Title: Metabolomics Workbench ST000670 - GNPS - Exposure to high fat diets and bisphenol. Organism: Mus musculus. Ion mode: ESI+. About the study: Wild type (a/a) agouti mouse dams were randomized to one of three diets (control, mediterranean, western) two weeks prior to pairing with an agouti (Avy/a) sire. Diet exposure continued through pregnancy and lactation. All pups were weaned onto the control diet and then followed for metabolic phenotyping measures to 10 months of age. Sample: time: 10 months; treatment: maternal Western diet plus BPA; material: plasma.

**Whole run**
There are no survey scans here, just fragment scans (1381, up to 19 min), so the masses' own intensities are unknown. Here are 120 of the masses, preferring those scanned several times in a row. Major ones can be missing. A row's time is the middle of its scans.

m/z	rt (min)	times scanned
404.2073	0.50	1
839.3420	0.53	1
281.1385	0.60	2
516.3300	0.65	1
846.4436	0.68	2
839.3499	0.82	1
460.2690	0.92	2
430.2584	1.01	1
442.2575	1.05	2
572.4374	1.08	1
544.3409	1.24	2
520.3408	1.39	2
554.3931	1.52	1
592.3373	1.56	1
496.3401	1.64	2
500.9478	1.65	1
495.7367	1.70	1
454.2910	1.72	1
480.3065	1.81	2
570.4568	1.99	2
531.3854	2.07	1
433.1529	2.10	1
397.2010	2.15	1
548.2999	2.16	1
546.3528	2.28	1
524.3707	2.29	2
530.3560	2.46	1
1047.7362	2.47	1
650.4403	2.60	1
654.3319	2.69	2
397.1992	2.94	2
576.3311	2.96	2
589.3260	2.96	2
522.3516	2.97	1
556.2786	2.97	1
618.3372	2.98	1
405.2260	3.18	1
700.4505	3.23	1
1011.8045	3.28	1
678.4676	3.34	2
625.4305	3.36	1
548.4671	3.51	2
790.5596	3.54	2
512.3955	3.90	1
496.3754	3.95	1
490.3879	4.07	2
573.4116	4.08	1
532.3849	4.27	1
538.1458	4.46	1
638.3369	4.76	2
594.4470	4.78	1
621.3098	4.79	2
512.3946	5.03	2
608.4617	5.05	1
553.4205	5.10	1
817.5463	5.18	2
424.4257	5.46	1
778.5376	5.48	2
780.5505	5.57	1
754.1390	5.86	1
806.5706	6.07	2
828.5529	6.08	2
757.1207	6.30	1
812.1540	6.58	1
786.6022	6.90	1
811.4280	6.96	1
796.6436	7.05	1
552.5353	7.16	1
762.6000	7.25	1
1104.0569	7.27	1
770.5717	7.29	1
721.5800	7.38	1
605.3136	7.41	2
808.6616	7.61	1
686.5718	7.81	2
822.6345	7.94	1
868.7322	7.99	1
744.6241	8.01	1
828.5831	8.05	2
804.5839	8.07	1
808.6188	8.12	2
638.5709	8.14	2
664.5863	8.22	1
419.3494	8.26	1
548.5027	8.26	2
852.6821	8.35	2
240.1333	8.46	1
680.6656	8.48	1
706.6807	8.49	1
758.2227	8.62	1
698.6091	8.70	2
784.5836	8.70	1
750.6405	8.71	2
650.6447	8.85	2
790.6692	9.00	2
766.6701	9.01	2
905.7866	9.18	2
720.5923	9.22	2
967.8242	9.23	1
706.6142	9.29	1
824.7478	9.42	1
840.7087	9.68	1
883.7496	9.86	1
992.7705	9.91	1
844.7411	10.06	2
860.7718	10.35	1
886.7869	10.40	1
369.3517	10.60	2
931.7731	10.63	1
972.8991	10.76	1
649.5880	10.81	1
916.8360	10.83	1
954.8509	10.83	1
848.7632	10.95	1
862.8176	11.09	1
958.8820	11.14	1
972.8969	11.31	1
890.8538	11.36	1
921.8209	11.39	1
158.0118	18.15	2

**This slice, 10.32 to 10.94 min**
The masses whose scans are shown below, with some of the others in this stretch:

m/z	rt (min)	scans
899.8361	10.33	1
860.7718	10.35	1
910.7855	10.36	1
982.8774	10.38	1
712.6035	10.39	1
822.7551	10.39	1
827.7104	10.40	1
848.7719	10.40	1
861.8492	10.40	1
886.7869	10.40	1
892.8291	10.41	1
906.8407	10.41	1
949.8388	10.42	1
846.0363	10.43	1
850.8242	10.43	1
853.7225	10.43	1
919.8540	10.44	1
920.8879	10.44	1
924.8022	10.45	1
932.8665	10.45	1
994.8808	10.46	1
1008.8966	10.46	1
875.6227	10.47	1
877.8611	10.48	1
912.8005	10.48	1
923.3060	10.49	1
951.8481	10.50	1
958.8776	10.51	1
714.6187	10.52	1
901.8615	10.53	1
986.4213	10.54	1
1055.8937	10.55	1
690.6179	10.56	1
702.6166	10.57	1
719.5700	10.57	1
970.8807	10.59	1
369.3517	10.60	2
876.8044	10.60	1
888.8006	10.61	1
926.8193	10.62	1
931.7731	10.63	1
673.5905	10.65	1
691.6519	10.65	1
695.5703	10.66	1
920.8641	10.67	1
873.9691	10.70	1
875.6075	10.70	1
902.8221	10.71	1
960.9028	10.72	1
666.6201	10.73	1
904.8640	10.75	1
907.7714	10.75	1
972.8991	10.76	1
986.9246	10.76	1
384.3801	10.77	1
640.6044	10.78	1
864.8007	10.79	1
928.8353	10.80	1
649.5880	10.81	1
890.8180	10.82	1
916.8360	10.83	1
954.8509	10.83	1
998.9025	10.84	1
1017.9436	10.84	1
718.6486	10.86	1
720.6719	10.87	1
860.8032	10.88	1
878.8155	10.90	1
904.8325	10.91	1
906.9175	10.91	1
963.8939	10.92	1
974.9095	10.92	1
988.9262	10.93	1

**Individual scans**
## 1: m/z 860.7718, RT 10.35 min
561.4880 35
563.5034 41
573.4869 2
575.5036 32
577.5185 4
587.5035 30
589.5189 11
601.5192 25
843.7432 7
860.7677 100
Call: Level 3: TG 51:3 | C54H98O6 | [M+NH4]+.
Peaks: 561.4880: C36H65O4+; 563.5034: C36H67O4+; 573.4869: C37H65O4+; 575.5036: C37H67O4+; 577.5185: C37H69O4+; 587.5035: C38H67O4+; 589.5189: C38H69O4+; 601.5192: C39H69O4+; 843.7432: C54H99O6+; 860.7677: C54H102NO6+ (precursor)

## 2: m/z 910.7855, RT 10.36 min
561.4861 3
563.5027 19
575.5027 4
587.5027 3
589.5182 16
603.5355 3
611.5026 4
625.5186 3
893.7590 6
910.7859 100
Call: Level 3: TG 55:6 | C58H100O6 | [M+NH4]+.
Peaks: 561.4861: C36H65O4+; 563.5027: C36H67O4+; 575.5027: C37H67O4+; 587.5027: C38H67O4+; 589.5182: C38H69O4+; 603.5355: C39H71O4+; 611.5026: C40H67O4+; 625.5186: C41H69O4+; 893.7590: C58H101O6+; 910.7859: C58H104NO6+ (precursor)

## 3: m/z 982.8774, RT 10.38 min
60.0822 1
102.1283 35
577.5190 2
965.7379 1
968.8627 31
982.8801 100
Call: Composition C63H116NO6+; not identified further. This scan alone may not settle the call. Estimated probability 0.90.
Peaks: 577.5190: C37H69O4+; 968.8627: C62H114NO6+; 982.8801: C63H116NO6+ (precursor)

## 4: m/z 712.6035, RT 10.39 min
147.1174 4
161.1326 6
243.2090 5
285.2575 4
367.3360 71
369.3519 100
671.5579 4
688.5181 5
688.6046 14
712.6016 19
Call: Tentatively the lipid CE 22:7 (C49H74O2, [M+NH4]+). Estimated probability 0.63.
Peaks: 147.1174: C11H15+; 161.1326: C12H17+; 243.2090: C18H27+; 367.3360: C27H43+; 369.3519: C27H45+; 712.6016: C49H78NO2+ (precursor)

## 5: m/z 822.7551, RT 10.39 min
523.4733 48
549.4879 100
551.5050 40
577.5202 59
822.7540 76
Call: triacylglycerol; TG 48:1; C51H96O6; [M+NH4]+.
Peaks: 523.4733: C33H63O4+; 549.4879: C35H65O4+; 551.5050: C35H67O4+; 577.5202: C37H69O4+; 822.7540: C51H100NO6+ (precursor)

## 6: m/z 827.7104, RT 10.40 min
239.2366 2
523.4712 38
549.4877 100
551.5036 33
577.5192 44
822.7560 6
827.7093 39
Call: Elutes with scan 5, and the two masses fit one molecule, C51H96O6, as [M+NH4]+ there and [M+Na]+ here. That would make the ion C51H96NaO6+.

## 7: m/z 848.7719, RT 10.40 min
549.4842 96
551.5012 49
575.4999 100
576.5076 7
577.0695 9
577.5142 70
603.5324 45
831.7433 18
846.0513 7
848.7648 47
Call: [M+NH4]+ of TG 50:2, C53H98O6 (rule-based lipid annotation).
Peaks: 549.4842: C35H65O4+; 551.5012: C35H67O4+; 575.4999: C37H67O4+; 603.5324: C39H71O4+; 831.7433: C53H99O6+; 848.7648: C53H102NO6+ (precursor)

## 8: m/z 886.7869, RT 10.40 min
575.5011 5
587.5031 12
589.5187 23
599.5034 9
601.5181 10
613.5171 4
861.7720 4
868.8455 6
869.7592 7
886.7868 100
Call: Lipid: TG 53:4 (C56H100O6, [M+NH4]+).
Peaks: 575.5011: C37H67O4+; 587.5031: C38H67O4+; 589.5187: C38H69O4+; 599.5034: C39H67O4+; 601.5181: C39H69O4+; 613.5171: C40H69O4+; 869.7592: C56H101O6+; 886.7868: C56H104NO6+ (precursor)

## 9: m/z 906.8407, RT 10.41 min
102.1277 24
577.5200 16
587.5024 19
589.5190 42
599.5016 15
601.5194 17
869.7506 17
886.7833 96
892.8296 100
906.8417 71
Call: Tentative composition C57H110NO6+. What was isolated is the M+2 isotope of that ion.

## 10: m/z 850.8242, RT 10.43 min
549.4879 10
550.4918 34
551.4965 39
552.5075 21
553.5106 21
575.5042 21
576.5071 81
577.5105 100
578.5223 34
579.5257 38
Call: Tentative composition C54H108NO5+. The call may need more than this one scan.

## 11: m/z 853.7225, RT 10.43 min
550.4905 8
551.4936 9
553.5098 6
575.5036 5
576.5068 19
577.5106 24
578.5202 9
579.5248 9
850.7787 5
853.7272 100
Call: Comes out with scan 7, and the two masses fit one molecule, C53H98O6, as [M+NH4]+ there and [M+Na]+ here. That would make the ion C53H98NaO6+.

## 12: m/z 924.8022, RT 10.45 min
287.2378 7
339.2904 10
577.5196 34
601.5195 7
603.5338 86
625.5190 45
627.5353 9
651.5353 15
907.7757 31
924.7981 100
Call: Level 3: TG 56:6 | C59H102O6 | [M+NH4]+.
Peaks: 287.2378: C20H31O+; 339.2904: C21H39O3+; 577.5196: C37H69O4+; 601.5195: C39H69O4+; 603.5338: C39H71O4+; 625.5190: C41H69O4+; 627.5353: C41H71O4+; 651.5353: C43H71O4+; 907.7757: C59H103O6+; 924.7981: C59H106NO6+ (precursor)

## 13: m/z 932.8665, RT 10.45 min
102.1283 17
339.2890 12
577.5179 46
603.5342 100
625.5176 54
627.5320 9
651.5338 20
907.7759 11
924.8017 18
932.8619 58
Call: Ion C59H114NO6+, likely [M+NH4]+ of C59H110O6; structure open. Estimated probability 0.91. Likely class: Glycerolipids.
Peaks: 339.2890: C21H39O3+; 577.5179: C37H69O4+; 603.5342: C39H71O4+; 932.8619: C59H114NO6+ (precursor)

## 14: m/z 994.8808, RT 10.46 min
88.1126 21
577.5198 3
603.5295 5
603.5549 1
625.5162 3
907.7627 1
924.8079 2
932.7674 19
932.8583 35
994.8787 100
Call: Tentative composition C64H116NO6+.

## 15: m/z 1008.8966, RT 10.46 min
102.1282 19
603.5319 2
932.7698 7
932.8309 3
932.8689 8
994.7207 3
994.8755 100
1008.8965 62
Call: Tentative composition C65H118NO6+. This scan alone may not settle the call. Estimated probability 0.78.
Peaks: 932.8689: C59H114NO6+; 994.8755: C64H116NO6+; 1008.8965: C65H118NO6+ (precursor)

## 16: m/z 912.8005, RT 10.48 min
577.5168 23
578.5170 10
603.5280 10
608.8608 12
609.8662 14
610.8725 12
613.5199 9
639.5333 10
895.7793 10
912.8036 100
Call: Composition C58H106NO6+; not identified further. Estimated probability 0.93. Likely class: Glycerolipids. This scan alone may not settle the call.
Peaks: 577.5168: C37H69O4+; 578.5170: C36H68NO4+; 613.5199: C40H69O4+; 639.5333: C42H71O4+; 895.7793: C58H103O6+; 912.8036: C58H106NO6+ (precursor)

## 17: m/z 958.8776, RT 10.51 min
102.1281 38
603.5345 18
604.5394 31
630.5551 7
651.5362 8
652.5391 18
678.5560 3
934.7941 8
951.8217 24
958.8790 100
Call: Composition C61H116NO6+; not identified further. Estimated probability 0.93.
Peaks: 603.5345: C39H71O4+; 958.8790: C61H116NO6+ (precursor)

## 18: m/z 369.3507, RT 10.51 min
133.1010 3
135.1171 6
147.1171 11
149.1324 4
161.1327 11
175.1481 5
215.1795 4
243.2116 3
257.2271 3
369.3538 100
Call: Composition C27H45+; not identified further. Estimated probability 1.00.
Peaks: 133.1010: C10H13+; 135.1171: C10H15+; 147.1171: C11H15+; 149.1324: C11H17+; 161.1327: C12H17+; 175.1481: C13H19+; 215.1795: C16H23+; 243.2116: C18H27+; 257.2271: C19H29+; 369.3538: C27H45+ (precursor)

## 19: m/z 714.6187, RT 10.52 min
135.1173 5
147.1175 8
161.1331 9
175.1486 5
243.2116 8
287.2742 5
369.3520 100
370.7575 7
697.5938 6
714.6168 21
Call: cholesteryl ester; CE 22:6; C49H76O2; [M+NH4]+.
Peaks: 135.1173: C10H15+; 147.1175: C11H15+; 161.1331: C12H17+; 175.1486: C13H19+; 243.2116: C18H27+; 287.2742: C21H35+; 369.3520: C27H45+; 697.5938: C49H77O2+; 714.6168: C49H80NO2+ (precursor)

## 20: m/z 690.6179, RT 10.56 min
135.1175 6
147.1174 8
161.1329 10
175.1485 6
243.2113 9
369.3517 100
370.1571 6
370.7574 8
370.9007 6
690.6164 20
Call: Level 3: CE 20:4 | C47H76O2 | [M+NH4]+.
Peaks: 135.1175: C10H15+; 147.1174: C11H15+; 161.1329: C12H17+; 175.1485: C13H19+; 243.2113: C18H27+; 369.3517: C27H45+; 690.6164: C47H80NO2+ (precursor)

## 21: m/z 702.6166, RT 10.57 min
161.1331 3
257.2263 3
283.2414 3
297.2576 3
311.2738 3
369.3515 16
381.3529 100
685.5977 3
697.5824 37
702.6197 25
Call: [M+NH4]+ of C48H76O2; probably SE 28:2/20:4, CCC=CCC=CCC=CCC=CCCCCCCC(=O)OC1CCC2(C)C(=CCC3C2CCC2(C)C(C(C)C=CC(C)C(C)C)CCC32)C1 or a near isomer. Estimated probability 0.71.
Peaks: 369.3515: C27H45+; 381.3529: C28H45+; 702.6197: C48H80NO2+ (precursor)

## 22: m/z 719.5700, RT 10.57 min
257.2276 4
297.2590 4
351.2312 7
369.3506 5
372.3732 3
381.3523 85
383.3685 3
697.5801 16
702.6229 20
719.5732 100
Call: Elutes with scan 19, and the two masses fit one molecule, C49H76O2, as [M+NH4]+ there and [M+Na]+ here. Tentatively the lipid CE 22:6 (C49H76O2, [M+Na]+). This scan alone may not settle the call. Estimated probability 0.57.
Peaks: 257.2276: C19H29+; 297.2590: C22H33+; 719.5732: C49H76NaO2+ (precursor)

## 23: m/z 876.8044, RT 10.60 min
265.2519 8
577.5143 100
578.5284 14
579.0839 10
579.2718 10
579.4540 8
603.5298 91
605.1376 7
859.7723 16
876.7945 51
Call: triacylglycerol; TG 52:2; C55H102O6; [M+NH4]+. Sum composition; the individual chains are not resolved.
Peaks: 265.2519: C18H33O+; 859.7723: C55H103O6+; 876.7945: C55H106NO6+ (precursor)

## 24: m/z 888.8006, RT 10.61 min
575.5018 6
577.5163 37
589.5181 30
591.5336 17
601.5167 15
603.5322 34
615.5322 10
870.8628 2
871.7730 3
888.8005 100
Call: Level 3: TG 53:3 | C56H102O6 | [M+NH4]+.
Peaks: 575.5018: C37H67O4+; 577.5163: C37H69O4+; 589.5181: C38H69O4+; 591.5336: C38H71O4+; 601.5167: C39H69O4+; 603.5322: C39H71O4+; 615.5322: C40H71O4+; 871.7730: C56H103O6+; 888.8005: C56H106NO6+ (precursor)

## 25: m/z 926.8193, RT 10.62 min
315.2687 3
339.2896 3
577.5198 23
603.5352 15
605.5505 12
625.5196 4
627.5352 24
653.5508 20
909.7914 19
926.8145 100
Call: triacylglycerol; TG 56:5; C59H104O6; [M+NH4]+.
Peaks: 315.2687: C22H35O+; 339.2896: C21H39O3+; 577.5198: C37H69O4+; 603.5352: C39H71O4+; 605.5505: C39H73O4+; 625.5196: C41H69O4+; 627.5352: C41H71O4+; 653.5508: C43H73O4+; 909.7914: C59H105O6+; 926.8145: C59H108NO6+ (precursor)

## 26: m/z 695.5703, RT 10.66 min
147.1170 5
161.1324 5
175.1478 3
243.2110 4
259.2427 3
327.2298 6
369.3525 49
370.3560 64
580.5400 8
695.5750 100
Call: Tentatively the lipid CE 20:4 (C47H76O2, [M+Na]+). Estimated probability 0.65.
Peaks: 147.1170: C11H15+; 161.1324: C12H17+; 175.1478: C13H19+; 243.2110: C18H27+; 259.2427: C19H31+; 369.3525: C27H45+; 695.5750: C47H76NaO2+ (precursor)

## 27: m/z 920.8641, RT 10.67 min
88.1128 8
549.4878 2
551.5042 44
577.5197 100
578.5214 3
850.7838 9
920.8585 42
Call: Ion C58H114NO6+, likely [M+NH4]+ of C58H110O6; structure open. Estimated probability 0.94.
Peaks: 551.5042: C35H67O4+; 577.5197: C37H69O4+; 850.7838: C53H104NO6+; 920.8585: C58H114NO6+ (precursor)

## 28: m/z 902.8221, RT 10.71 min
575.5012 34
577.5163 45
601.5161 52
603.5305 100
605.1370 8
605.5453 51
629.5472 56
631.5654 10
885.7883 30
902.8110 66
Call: Level 3: TG 54:3 | C57H104O6 | [M+NH4]+.
Peaks: 575.5012: C37H67O4+; 577.5163: C37H69O4+; 601.5161: C39H69O4+; 603.5305: C39H71O4+; 629.5472: C41H73O4+; 631.5654: C41H75O4+; 885.7883: C57H105O6+; 902.8110: C57H108NO6+ (precursor)

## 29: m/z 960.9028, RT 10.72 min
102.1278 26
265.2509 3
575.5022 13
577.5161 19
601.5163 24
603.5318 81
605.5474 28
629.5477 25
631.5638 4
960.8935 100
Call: Composition C61H118NO6+; not identified further. Estimated probability 0.92. Likely class: Glycerolipids.
Peaks: 265.2509: C18H33O+; 575.5022: C37H67O4+; 577.5161: C37H69O4+; 603.5318: C39H71O4+; 605.5474: C39H73O4+; 631.5638: C41H75O4+; 960.8935: C61H118NO6+ (precursor)

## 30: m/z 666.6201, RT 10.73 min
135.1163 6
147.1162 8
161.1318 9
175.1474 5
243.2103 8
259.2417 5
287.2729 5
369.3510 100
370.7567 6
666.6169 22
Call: Level 3: CE 18:2 | C45H76O2 | [M+NH4]+.
Peaks: 135.1163: C10H15+; 147.1162: C11H15+; 161.1318: C12H17+; 175.1474: C13H19+; 243.2103: C18H27+; 259.2417: C19H31+; 287.2729: C21H35+; 369.3510: C27H45+; 666.6169: C45H80NO2+ (precursor)

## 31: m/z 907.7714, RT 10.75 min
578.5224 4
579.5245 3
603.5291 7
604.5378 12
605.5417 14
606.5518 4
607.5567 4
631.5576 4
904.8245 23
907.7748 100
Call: Elutes with scan 28, and together they fit one molecule, C57H104O6, as [M+NH4]+ there and [M+Na]+ here. That would make the ion C57H104NaO6+.

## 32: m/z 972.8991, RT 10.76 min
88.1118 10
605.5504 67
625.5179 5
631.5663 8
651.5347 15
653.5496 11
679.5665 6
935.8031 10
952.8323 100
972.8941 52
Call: Tentative composition C62H118NO6+. This scan alone may not settle the call. Some main peaks are unassigned, so the spectrum may be mixed.

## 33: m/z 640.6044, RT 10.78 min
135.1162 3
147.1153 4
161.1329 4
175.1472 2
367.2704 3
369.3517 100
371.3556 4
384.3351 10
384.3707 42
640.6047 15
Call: Level 3: CE 16:1 | C43H74O2 | [M+NH4]+.
Peaks: 369.3517: C27H45+; 640.6047: C43H78NO2+ (precursor)

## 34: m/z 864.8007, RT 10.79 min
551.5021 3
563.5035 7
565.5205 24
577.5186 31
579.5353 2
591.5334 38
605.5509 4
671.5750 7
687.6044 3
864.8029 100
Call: [M+NH4]+ of TG 51:1, C54H102O6 (rule-based lipid annotation).
Peaks: 551.5021: C35H67O4+; 563.5035: C36H67O4+; 565.5205: C36H69O4+; 577.5186: C37H69O4+; 579.5353: C37H71O4+; 591.5334: C38H71O4+; 605.5509: C39H73O4+; 864.8029: C54H106NO6+ (precursor)

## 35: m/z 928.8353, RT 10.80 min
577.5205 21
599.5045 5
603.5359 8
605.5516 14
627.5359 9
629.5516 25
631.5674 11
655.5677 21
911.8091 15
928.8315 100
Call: Lipid: TG 56:4 (C59H106O6, [M+NH4]+).
Peaks: 577.5205: C37H69O4+; 599.5045: C39H67O4+; 603.5359: C39H71O4+; 605.5516: C39H73O4+; 627.5359: C41H71O4+; 629.5516: C41H73O4+; 631.5674: C41H75O4+; 655.5677: C43H75O4+; 911.8091: C59H107O6+; 928.8315: C59H110NO6+ (precursor)

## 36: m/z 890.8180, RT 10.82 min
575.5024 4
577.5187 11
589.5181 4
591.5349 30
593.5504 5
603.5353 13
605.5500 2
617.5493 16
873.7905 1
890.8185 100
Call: Lipid: TG 53:2 (C56H104O6, [M+NH4]+).
Peaks: 575.5024: C37H67O4+; 577.5187: C37H69O4+; 589.5181: C38H69O4+; 591.5349: C38H71O4+; 593.5504: C38H73O4+; 603.5353: C39H71O4+; 605.5500: C39H73O4+; 617.5493: C40H73O4+; 873.7905: C56H105O6+; 890.8185: C56H108NO6+ (precursor)

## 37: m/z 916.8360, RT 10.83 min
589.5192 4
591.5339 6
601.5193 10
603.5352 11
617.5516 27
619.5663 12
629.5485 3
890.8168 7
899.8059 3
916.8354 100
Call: Composition C58H110NO6+; not identified further. Estimated probability 1.00.
Peaks: 589.5192: C38H69O4+; 591.5339: C38H71O4+; 601.5193: C39H69O4+; 603.5352: C39H71O4+; 617.5516: C40H73O4+; 619.5663: C40H75O4+; 629.5485: C41H73O4+; 890.8168: C56H108NO6+; 899.8059: C58H107O6+; 916.8354: C58H110NO6+ (precursor)

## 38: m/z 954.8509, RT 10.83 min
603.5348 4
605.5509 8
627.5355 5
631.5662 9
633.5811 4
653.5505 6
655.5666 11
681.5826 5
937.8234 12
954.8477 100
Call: Composition C61H112NO6+; not identified further. Estimated probability 0.99.
Peaks: 603.5348: C39H71O4+; 605.5509: C39H73O4+; 627.5355: C41H71O4+; 631.5662: C41H75O4+; 633.5811: C41H77O4+; 653.5505: C43H73O4+; 655.5666: C43H75O4+; 681.5826: C45H77O4+; 937.8234: C61H109O6+; 954.8477: C61H112NO6+ (precursor)

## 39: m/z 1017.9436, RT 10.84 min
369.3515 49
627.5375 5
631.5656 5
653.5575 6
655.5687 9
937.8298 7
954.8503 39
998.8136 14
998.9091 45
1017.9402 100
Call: Unknown.

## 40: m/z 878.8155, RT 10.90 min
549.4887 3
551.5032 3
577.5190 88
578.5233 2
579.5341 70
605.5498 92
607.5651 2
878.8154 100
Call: [M+NH4]+ of TG 52:1, C55H104O6 (rule-based lipid annotation).
Peaks: 577.5190: C37H69O4+; 579.5341: C37H71O4+; 605.5498: C39H73O4+; 878.8154: C55H108NO6+ (precursor)

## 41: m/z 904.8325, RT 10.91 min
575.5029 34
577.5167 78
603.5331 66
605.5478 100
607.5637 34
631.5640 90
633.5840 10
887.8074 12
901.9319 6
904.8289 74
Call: triacylglycerol; TG 54:2; C57H106O6; [M+NH4]+.
Peaks: 575.5029: C37H67O4+; 577.5167: C37H69O4+; 603.5331: C39H71O4+; 605.5478: C39H73O4+; 607.5637: C39H75O4+; 631.5640: C41H75O4+; 633.5840: C41H77O4+; 887.8074: C57H107O6+; 904.8289: C57H110NO6+ (precursor)

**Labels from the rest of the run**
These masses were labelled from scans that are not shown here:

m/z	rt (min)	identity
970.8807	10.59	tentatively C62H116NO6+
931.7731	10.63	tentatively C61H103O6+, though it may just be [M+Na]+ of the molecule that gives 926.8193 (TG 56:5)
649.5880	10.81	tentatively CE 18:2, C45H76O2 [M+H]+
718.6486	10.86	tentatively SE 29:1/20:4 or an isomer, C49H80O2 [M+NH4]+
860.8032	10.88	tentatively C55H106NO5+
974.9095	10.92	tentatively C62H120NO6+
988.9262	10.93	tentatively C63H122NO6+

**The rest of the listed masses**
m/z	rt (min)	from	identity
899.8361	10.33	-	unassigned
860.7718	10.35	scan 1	TG 51:3, C54H98O6 [M+NH4]+
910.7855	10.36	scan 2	TG 55:6, C58H100O6 [M+NH4]+
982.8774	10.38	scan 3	probably C63H116NO6+
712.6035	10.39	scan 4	tentatively CE 22:7, C49H74O2 [M+NH4]+
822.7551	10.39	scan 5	TG 48:1, C51H96O6 [M+NH4]+
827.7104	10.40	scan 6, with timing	probably [M+Na]+ of the molecule that gives 822.7551 (TG 48:1)
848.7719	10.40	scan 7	TG 50:2, C53H98O6 [M+NH4]+
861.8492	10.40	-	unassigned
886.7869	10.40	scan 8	TG 53:4, C56H100O6 [M+NH4]+
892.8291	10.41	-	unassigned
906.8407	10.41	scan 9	perhaps an isotope peak of C57H110NO6+
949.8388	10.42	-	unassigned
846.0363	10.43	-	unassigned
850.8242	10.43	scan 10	tentatively C54H108NO5+
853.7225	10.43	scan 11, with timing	probably [M+Na]+ of the molecule that gives 848.7719 (TG 50:2)
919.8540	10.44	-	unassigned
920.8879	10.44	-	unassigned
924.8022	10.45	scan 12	TG 56:6, C59H102O6 [M+NH4]+
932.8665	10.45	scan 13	probably C59H110O6 [M+NH4]+
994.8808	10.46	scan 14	tentatively C64H116NO6+
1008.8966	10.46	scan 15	tentatively C65H118NO6+
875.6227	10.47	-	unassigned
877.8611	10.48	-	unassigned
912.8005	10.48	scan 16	probably C58H106NO6+
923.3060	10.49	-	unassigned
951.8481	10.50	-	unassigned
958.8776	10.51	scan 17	C61H116NO6+
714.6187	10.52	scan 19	CE 22:6, C49H76O2 [M+NH4]+
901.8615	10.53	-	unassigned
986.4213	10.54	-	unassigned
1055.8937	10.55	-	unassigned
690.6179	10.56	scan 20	CE 20:4, C47H76O2 [M+NH4]+
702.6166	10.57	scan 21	likely SE 28:2/20:4 or an isomer, C48H76O2 [M+NH4]+
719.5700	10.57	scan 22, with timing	probably [M+Na]+ of the molecule that gives 714.6187 (CE 22:6)
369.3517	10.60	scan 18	C27H45+
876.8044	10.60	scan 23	TG 52:2, C55H102O6 [M+NH4]+
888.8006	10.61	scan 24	TG 53:3, C56H102O6 [M+NH4]+
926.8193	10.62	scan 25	TG 56:5, C59H104O6 [M+NH4]+
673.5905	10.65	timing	probably [M+H]+ of the molecule that gives 695.5703 (tentatively CE 20:4)
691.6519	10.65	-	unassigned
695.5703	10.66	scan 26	tentatively CE 20:4, C47H76O2 [M+Na]+
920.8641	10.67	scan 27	probably C58H110O6 [M+NH4]+
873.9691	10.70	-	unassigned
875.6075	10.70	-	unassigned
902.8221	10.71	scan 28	TG 54:3, C57H104O6 [M+NH4]+
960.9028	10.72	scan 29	C61H118NO6+
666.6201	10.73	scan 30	CE 18:2, C45H76O2 [M+NH4]+
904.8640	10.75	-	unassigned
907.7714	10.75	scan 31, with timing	probably [M+Na]+ of the molecule that gives 902.8221 (TG 54:3)
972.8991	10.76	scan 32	tentatively C62H118NO6+ (the spectrum may be mixed)
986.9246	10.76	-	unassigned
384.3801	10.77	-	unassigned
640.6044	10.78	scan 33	CE 16:1, C43H74O2 [M+NH4]+
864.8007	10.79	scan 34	TG 51:1, C54H102O6 [M+NH4]+
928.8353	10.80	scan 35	TG 56:4, C59H106O6 [M+NH4]+
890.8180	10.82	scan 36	TG 53:2, C56H104O6 [M+NH4]+
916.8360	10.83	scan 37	C58H110NO6+
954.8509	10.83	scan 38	C61H112NO6+
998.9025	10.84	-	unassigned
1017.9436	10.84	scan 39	unassigned
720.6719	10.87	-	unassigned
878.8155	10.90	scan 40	TG 52:1, C55H104O6 [M+NH4]+
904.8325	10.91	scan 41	TG 54:2, C57H106O6 [M+NH4]+
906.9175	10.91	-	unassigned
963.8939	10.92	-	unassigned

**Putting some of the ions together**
- At 10.39 min, 2 masses probably come from one molecule, TG 48:1 (C51H96O6): 822.7551 [M+NH4]+ and 827.7104 [M+Na]+.
- At 10.40 min, 2 masses probably come from one molecule, TG 50:2 (C53H98O6): 848.7719 [M+NH4]+ and 853.7225 [M+Na]+.
- At 10.52 min, 2 masses probably come from one molecule, CE 22:6 (C49H76O2): 714.6187 [M+NH4]+ and 719.5700 [M+Na]+.
- At 10.66 min, 2 masses probably come from one molecule, tentatively CE 20:4 (C47H76O2): 695.5703 [M+Na]+ and 673.5905 [M+H]+.
- At 10.71 min, 2 masses probably come from one molecule, TG 54:3 (C57H104O6): 902.8221 [M+NH4]+ and 907.7714 [M+Na]+.